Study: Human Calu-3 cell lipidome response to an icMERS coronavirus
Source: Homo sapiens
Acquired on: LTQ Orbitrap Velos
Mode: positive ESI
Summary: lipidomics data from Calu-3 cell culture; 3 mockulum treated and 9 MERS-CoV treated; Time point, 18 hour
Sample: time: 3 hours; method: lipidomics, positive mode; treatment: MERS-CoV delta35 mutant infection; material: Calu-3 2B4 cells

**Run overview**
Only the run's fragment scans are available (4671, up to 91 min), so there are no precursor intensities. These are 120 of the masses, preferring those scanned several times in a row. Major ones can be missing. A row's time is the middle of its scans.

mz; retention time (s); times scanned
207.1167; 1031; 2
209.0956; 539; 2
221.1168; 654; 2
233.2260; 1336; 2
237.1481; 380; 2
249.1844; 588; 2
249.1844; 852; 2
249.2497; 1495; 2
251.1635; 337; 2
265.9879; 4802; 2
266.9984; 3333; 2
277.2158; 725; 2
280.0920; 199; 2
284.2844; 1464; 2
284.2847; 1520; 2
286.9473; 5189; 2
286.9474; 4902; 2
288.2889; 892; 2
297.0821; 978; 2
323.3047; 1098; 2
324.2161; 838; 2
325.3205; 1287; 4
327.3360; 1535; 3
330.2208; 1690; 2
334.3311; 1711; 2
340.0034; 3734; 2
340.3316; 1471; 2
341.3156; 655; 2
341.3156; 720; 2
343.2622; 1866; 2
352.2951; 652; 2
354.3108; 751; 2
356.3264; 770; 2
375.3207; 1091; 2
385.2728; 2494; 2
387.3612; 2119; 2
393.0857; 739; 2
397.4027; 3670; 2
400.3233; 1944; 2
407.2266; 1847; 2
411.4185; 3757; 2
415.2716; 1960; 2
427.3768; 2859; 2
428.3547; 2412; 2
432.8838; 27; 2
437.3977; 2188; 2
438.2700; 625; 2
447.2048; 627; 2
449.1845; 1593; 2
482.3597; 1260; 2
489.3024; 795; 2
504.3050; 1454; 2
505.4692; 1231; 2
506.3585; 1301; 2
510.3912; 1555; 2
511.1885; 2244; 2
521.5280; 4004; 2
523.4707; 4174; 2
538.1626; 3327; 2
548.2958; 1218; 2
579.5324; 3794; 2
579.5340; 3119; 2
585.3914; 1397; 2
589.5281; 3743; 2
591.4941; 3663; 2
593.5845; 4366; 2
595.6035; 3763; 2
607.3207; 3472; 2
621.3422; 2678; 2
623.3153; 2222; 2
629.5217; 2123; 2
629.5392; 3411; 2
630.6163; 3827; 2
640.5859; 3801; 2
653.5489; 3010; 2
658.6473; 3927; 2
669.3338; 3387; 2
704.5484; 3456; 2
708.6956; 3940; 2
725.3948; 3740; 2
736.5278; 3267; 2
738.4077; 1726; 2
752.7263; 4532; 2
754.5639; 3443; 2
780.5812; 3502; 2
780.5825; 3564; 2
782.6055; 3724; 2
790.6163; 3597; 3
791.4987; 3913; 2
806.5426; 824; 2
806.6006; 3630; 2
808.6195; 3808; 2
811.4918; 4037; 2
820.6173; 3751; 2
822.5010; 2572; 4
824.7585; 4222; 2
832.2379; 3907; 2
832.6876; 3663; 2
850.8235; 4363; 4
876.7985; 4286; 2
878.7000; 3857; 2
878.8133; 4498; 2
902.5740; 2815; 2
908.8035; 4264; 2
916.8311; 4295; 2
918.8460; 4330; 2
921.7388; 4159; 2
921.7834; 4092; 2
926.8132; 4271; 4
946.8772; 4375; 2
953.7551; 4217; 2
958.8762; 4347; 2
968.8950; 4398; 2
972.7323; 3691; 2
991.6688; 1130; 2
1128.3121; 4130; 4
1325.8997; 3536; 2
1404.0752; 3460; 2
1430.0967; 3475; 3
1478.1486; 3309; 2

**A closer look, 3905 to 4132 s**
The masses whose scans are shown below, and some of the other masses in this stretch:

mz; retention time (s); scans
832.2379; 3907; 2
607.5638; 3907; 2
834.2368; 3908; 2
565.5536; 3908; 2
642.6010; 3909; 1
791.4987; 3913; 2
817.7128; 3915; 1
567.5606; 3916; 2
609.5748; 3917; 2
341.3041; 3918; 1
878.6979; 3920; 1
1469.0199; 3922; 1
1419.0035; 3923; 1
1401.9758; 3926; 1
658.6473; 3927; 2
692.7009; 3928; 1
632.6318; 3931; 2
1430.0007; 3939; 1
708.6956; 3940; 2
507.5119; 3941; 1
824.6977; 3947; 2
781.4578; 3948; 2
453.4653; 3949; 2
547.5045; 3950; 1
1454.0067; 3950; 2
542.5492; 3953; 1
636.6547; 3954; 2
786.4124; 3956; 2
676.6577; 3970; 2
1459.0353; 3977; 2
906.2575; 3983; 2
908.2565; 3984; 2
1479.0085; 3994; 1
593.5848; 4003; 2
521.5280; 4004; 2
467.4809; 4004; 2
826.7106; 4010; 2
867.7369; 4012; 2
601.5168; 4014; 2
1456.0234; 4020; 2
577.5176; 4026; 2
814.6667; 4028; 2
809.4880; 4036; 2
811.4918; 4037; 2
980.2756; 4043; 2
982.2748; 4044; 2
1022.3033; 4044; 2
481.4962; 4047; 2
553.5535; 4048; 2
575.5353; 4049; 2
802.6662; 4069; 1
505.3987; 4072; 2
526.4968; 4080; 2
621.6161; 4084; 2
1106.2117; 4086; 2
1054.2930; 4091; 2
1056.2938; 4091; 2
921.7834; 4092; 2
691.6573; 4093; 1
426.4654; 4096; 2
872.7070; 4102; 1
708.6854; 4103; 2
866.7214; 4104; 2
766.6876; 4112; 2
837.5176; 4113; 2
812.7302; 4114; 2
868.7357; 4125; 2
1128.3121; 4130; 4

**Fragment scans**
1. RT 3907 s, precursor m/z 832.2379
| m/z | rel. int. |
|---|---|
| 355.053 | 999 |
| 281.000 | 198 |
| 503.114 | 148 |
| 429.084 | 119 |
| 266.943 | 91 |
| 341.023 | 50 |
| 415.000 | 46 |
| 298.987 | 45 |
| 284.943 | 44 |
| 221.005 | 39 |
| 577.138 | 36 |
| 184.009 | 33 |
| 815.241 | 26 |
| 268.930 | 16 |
Likely siloxane background ion. A better scan would help confirm this.

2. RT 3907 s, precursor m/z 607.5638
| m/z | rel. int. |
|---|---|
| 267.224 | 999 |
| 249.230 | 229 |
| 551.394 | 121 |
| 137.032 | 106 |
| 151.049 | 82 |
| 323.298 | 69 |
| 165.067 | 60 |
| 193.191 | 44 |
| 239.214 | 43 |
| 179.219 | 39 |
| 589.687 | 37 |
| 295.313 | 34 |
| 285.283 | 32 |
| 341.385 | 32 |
The ion is C39H75O4+. A better scan would help confirm this.

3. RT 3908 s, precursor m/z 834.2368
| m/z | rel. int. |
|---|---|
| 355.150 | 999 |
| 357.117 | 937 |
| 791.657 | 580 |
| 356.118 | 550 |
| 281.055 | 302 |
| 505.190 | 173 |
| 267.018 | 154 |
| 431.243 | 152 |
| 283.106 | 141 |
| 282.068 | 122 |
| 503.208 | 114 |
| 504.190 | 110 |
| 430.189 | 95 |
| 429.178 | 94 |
Likely siloxane background ion. A better scan would help confirm this.

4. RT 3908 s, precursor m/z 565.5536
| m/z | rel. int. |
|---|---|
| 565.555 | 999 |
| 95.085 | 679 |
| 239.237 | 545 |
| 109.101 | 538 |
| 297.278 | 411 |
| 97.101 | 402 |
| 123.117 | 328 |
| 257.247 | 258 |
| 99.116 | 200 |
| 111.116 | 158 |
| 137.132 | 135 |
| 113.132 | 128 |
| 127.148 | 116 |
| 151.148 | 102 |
Candidate ion formulas, none certain: C37H73O3+, score 0.84. Top candidate: [M+H]+ of C37H72O3. Under C37H73O3+: fragment formulas: 297.278 C19H37O2+, 257.247 C16H33O2+, 239.237 C16H31O+, 151.148 C11H19+, 137.132 C10H17+, 127.148 C9H19+, 123.117 C9H15+, 113.132 C8H17+, 111.116 C8H15+, 109.101 C8H13+, 99.116 C7H15+, 97.101 C7H13+, 95.085 C7H11+.

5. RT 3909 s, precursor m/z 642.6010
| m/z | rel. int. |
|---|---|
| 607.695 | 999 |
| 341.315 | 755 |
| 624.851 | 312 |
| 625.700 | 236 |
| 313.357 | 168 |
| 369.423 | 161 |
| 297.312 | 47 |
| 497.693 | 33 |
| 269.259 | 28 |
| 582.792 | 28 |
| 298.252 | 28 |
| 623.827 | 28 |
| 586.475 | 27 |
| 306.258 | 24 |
Tentative composition C39H80NO5+. Some main peaks are unassigned, so the spectrum may be mixed.

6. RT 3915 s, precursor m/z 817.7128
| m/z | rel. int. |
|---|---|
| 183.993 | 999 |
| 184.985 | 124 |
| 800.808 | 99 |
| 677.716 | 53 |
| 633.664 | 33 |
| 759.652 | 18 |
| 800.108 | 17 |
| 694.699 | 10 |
Tentative composition C47H98N2O6P+. A better scan would help confirm this.

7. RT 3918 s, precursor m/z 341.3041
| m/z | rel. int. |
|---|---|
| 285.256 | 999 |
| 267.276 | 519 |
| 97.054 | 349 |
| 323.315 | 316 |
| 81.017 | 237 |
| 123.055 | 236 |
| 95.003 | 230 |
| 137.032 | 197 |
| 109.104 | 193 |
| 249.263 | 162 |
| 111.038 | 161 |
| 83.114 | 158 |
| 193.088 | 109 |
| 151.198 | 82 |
Tentative composition C21H41O3+. Some main peaks are unassigned, so the spectrum may be mixed.

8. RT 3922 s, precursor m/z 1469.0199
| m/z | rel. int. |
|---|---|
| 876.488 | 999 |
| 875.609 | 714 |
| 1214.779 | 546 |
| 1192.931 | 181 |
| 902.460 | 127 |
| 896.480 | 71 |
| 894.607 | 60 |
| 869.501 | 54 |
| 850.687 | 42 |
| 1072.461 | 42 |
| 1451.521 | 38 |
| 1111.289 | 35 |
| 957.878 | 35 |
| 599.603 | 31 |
Tentative composition C81H148NO17P2+. A better scan would help confirm this. Some main peaks are unassigned, so the spectrum may be mixed.

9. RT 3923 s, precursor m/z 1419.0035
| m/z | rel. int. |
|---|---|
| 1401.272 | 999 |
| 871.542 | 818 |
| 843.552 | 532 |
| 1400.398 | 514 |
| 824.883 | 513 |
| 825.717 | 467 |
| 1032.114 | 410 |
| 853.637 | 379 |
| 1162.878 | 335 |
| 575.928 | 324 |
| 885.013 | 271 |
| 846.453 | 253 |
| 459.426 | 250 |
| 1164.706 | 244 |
Tentative composition C77H146NO17P2+. Some main peaks are unassigned, so the spectrum may be mixed.

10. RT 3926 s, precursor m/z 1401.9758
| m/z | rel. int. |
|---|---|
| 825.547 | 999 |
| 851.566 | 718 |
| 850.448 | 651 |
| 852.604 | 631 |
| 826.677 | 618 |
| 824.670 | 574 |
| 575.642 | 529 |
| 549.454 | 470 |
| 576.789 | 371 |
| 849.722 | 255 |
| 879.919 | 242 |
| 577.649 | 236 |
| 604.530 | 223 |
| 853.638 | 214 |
Tentative composition C77H143O17P2+. This ion alone may not settle the call. Some main peaks are unassigned, so the spectrum may be mixed.

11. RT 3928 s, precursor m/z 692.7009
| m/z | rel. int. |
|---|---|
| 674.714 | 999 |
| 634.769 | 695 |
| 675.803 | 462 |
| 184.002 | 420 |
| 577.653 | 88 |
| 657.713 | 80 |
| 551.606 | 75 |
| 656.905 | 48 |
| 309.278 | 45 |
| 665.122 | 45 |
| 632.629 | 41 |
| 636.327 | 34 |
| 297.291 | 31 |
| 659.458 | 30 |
Likely inorganic or metal-containing ion.

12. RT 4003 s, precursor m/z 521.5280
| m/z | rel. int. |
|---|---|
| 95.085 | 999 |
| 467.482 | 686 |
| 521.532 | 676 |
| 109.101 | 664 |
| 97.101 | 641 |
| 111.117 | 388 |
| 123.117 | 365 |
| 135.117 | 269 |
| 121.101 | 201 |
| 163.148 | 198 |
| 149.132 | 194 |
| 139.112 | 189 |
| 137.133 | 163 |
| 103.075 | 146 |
Tentative composition C35H69O2+. This ion alone may not settle the call.
Peak assignments: m/z 95.085 C7H11+; m/z 97.101 C7H13+; m/z 103.075 C5H11O2+; m/z 109.101 C8H13+; m/z 111.117 C8H15+; m/z 121.101 C9H13+; m/z 123.117 C9H15+; m/z 135.117 C10H15+; m/z 137.133 C10H17+; m/z 139.112 C9H15O+; m/z 149.132 C11H17+; m/z 163.148 C12H19+; m/z 467.482 C31H63O2+ (loss of C4H6); m/z 521.532 C35H69O2+ precursor

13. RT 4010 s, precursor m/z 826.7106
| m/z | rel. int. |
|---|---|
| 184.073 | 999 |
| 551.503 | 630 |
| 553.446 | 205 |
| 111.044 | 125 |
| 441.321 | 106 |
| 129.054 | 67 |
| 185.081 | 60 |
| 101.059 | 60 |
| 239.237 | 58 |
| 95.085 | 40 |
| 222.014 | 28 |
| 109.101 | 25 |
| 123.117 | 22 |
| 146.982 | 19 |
By mass alone: 129.054 C6H9O3+, 111.044 C6H7O2+, 101.059 C5H9O2+.

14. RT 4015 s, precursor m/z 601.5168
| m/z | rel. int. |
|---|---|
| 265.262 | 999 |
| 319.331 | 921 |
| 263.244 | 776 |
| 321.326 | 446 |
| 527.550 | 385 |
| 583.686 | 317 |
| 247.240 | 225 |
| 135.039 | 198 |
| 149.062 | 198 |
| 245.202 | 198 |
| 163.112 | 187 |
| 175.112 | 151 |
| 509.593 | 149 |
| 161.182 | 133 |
Tentative composition C39H69O4+. A better scan would help confirm this. Some main peaks are unassigned, so the spectrum may be mixed.

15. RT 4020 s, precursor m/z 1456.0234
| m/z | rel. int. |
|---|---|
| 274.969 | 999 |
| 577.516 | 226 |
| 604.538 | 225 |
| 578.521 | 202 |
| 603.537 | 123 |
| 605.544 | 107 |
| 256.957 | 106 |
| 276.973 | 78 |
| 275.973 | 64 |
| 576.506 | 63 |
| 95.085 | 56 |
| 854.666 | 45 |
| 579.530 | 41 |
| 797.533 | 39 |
Tentative composition C81H149O17P2+. This ion alone may not settle the call.

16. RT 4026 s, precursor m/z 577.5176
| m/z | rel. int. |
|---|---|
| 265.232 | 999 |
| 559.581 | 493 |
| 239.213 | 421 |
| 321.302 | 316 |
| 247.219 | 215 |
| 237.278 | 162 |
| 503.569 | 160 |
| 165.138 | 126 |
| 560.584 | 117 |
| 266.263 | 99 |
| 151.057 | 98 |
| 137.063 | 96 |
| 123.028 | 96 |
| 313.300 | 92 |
The ion is C37H69O4+. A better scan would help confirm this. Some main peaks are unassigned, so the spectrum may be mixed.

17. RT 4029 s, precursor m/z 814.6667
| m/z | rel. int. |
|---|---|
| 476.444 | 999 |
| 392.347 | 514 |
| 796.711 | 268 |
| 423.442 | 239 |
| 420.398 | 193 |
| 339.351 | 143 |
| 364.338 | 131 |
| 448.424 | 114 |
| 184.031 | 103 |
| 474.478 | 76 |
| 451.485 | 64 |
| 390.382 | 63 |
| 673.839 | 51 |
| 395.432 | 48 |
The ion is C47H93NO7P+. A better scan would help confirm this.

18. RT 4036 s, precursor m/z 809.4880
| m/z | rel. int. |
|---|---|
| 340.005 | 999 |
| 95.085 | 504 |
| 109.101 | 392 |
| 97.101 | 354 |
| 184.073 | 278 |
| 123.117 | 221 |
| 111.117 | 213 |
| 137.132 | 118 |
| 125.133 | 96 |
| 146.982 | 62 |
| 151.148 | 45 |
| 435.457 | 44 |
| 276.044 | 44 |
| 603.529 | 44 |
By mass alone: 137.132 C10H17+, 125.133 C9H17+, 123.117 C9H15+, 111.117 C8H15+, 109.101 C8H13+, 97.101 C7H13+, 95.085 C7H11+.

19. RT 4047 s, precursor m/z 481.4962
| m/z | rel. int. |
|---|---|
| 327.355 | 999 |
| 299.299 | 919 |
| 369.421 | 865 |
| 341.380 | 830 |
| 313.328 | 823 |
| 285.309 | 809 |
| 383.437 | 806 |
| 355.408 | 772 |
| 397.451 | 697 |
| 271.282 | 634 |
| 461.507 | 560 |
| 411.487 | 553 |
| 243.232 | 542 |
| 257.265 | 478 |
Tentative composition C32H65O2+. A better scan would help confirm this. Some main peaks are unassigned, so the spectrum may be mixed.

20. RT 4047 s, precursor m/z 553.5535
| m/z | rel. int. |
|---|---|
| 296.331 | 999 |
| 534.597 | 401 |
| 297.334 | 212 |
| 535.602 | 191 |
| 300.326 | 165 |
Likely inorganic or metal-containing ion. A better scan would help confirm this.

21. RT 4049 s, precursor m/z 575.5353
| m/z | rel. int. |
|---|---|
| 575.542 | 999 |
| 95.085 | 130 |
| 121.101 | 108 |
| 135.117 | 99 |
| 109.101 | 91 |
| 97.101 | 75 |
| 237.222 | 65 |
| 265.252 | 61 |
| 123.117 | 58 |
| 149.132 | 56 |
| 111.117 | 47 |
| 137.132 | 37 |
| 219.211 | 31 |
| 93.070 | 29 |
Candidate ion formulas, none certain: C33H71N2O5+, score 0.43. By mass alone: 149.132 C11H17+, 137.132 C10H17+, 135.117 C10H15+, 123.117 C9H15+, 121.101 C9H13+, 111.117 C8H15+, 109.101 C8H13+, 97.101 C7H13+, 95.085 C7H11+, 93.070 C7H9+.

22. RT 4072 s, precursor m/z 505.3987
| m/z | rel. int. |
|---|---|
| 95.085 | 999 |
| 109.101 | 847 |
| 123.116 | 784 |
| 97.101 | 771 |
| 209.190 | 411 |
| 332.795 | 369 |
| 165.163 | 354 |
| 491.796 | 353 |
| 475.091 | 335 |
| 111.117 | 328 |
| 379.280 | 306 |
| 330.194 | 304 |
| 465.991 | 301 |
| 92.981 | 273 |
Tentative composition C30H53N2O4+.
Peak assignments: m/z 95.085 C7H11+; m/z 97.101 C7H13+; m/z 109.101 C8H13+; m/z 111.117 C8H15+; m/z 123.116 C9H15+; m/z 165.163 C12H21+; m/z 209.190 C14H25O+

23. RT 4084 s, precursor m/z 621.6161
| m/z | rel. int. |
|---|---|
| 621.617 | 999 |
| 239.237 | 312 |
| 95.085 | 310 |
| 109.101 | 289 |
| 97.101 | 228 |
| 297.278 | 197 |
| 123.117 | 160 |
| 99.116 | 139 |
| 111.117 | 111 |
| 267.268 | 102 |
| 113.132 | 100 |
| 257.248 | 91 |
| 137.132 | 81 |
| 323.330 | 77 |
Candidate ion formulas, none certain: C41H81O3+, score 0.85. Top candidate: [M+H]+ of C41H80O3. Under C41H81O3+: assigned product ions: 323.330 C22H43O+, 297.278 C19H37O2+, 267.268 C18H35O+, 257.248 C16H33O2+, 239.237 C16H31O+, 137.132 C10H17+, 123.117 C9H15+, 113.132 C8H17+, 111.117 C8H15+, 109.101 C8H13+, 99.116 C7H15+, 97.101 C7H13+, 95.085 C7H11+.

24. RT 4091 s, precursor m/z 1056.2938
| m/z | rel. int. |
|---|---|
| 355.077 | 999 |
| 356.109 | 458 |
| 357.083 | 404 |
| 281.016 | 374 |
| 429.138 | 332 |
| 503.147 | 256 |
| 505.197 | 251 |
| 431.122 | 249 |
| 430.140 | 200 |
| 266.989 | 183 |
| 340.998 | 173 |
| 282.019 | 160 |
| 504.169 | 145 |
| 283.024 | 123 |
Likely siloxane background ion. A better scan would help confirm this.

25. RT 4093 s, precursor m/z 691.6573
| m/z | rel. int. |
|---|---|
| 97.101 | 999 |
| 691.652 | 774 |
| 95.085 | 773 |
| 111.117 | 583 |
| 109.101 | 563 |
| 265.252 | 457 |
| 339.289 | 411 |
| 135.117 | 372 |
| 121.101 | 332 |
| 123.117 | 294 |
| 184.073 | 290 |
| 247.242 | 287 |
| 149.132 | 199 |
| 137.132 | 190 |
Candidate ion formulas, none certain: C45H87O4+, score 0.84. Top candidate: [M+H]+ of C45H86O4. Under C45H87O4+: fragment formulas: 339.289 C21H39O3+, 265.252 C18H33O+, 247.242 C18H31+, 149.132 C11H17+, 137.132 C10H17+, 135.117 C10H15+, 123.117 C9H15+, 121.101 C9H13+, 111.117 C8H15+, 109.101 C8H13+, 97.101 C7H13+, 95.085 C7H11+.

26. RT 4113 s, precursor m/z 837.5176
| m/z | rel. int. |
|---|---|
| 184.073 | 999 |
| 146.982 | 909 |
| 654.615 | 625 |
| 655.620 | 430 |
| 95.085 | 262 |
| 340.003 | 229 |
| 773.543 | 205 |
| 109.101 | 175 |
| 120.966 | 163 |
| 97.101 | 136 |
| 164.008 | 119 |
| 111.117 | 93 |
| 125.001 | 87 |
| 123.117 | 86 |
By mass alone: 123.117 C9H15+, 111.117 C8H15+, 109.101 C8H13+, 97.101 C7H13+, 95.085 C7H11+.

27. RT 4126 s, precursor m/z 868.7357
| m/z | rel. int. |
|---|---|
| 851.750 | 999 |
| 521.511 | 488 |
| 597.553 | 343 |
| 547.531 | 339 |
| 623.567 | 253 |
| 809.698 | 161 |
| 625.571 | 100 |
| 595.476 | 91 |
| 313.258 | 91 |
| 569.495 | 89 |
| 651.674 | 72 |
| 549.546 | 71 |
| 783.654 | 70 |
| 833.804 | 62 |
Tentative composition C55H98NO6+.

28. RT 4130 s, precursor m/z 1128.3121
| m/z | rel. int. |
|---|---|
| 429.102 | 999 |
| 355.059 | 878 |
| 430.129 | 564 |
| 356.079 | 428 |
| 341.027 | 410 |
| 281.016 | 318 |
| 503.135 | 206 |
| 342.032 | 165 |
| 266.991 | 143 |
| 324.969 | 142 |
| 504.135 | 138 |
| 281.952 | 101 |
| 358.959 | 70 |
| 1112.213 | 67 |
Likely siloxane background ion. A better scan would help confirm this.

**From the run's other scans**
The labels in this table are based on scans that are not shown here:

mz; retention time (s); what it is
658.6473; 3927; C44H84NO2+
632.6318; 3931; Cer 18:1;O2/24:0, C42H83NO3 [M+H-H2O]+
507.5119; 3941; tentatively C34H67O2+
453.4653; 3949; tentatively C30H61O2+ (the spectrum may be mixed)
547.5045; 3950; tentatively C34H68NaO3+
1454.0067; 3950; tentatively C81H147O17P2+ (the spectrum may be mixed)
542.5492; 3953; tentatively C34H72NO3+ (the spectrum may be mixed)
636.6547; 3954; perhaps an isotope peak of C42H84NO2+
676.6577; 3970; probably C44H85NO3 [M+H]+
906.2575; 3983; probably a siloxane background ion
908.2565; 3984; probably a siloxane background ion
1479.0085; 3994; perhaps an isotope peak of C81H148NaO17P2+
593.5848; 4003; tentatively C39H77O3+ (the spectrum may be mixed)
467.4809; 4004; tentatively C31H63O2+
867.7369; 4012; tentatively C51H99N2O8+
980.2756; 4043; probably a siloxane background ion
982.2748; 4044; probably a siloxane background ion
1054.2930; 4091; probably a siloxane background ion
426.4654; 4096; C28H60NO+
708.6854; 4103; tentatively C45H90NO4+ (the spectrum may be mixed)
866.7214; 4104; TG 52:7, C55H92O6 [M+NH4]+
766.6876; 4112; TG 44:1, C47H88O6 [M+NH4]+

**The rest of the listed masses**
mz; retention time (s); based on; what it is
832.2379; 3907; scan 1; probably a siloxane background ion
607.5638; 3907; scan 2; probably C39H75O4+
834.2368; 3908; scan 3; probably a siloxane background ion
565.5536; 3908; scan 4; unknown
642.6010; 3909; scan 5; tentatively C39H80NO5+ (the spectrum may be mixed)
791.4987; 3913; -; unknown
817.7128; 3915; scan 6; tentatively C47H98N2O6P+
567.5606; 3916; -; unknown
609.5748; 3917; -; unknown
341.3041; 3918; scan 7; tentatively C21H41O3+ (the spectrum may be mixed)
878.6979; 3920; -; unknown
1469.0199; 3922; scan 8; tentatively C81H148NO17P2+ (the spectrum may be mixed)
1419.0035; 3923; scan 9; tentatively C77H146NO17P2+ (the spectrum may be mixed)
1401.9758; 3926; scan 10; tentatively C77H143O17P2+ (the spectrum may be mixed)
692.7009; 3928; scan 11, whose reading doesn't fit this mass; unknown
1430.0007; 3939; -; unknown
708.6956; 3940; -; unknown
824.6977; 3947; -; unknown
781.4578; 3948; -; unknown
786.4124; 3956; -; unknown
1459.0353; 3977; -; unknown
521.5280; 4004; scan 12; tentatively C35H69O2+
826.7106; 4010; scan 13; unknown
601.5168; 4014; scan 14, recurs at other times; tentatively C39H69O4+ (the spectrum may be mixed) (perhaps background, or a peak's tail)
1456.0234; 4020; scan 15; tentatively C81H149O17P2+
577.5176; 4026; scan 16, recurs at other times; probably C37H69O4+ (the spectrum may be mixed) (perhaps background, or a peak's tail)
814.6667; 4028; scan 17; probably C47H93NO7P+
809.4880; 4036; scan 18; unknown
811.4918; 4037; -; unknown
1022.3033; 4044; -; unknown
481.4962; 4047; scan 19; tentatively C32H65O2+ (the spectrum may be mixed)
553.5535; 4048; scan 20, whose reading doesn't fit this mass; unknown
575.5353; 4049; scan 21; unknown
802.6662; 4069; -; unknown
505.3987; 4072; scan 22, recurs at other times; tentatively C30H53N2O4+ (perhaps background, or a peak's tail)
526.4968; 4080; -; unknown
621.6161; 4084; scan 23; unknown
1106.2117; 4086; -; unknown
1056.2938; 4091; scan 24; probably a siloxane background ion
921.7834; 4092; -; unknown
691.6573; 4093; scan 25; unknown
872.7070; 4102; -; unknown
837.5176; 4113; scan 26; unknown
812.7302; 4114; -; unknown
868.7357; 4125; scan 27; tentatively C55H98NO6+
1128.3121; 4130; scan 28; probably a siloxane background ion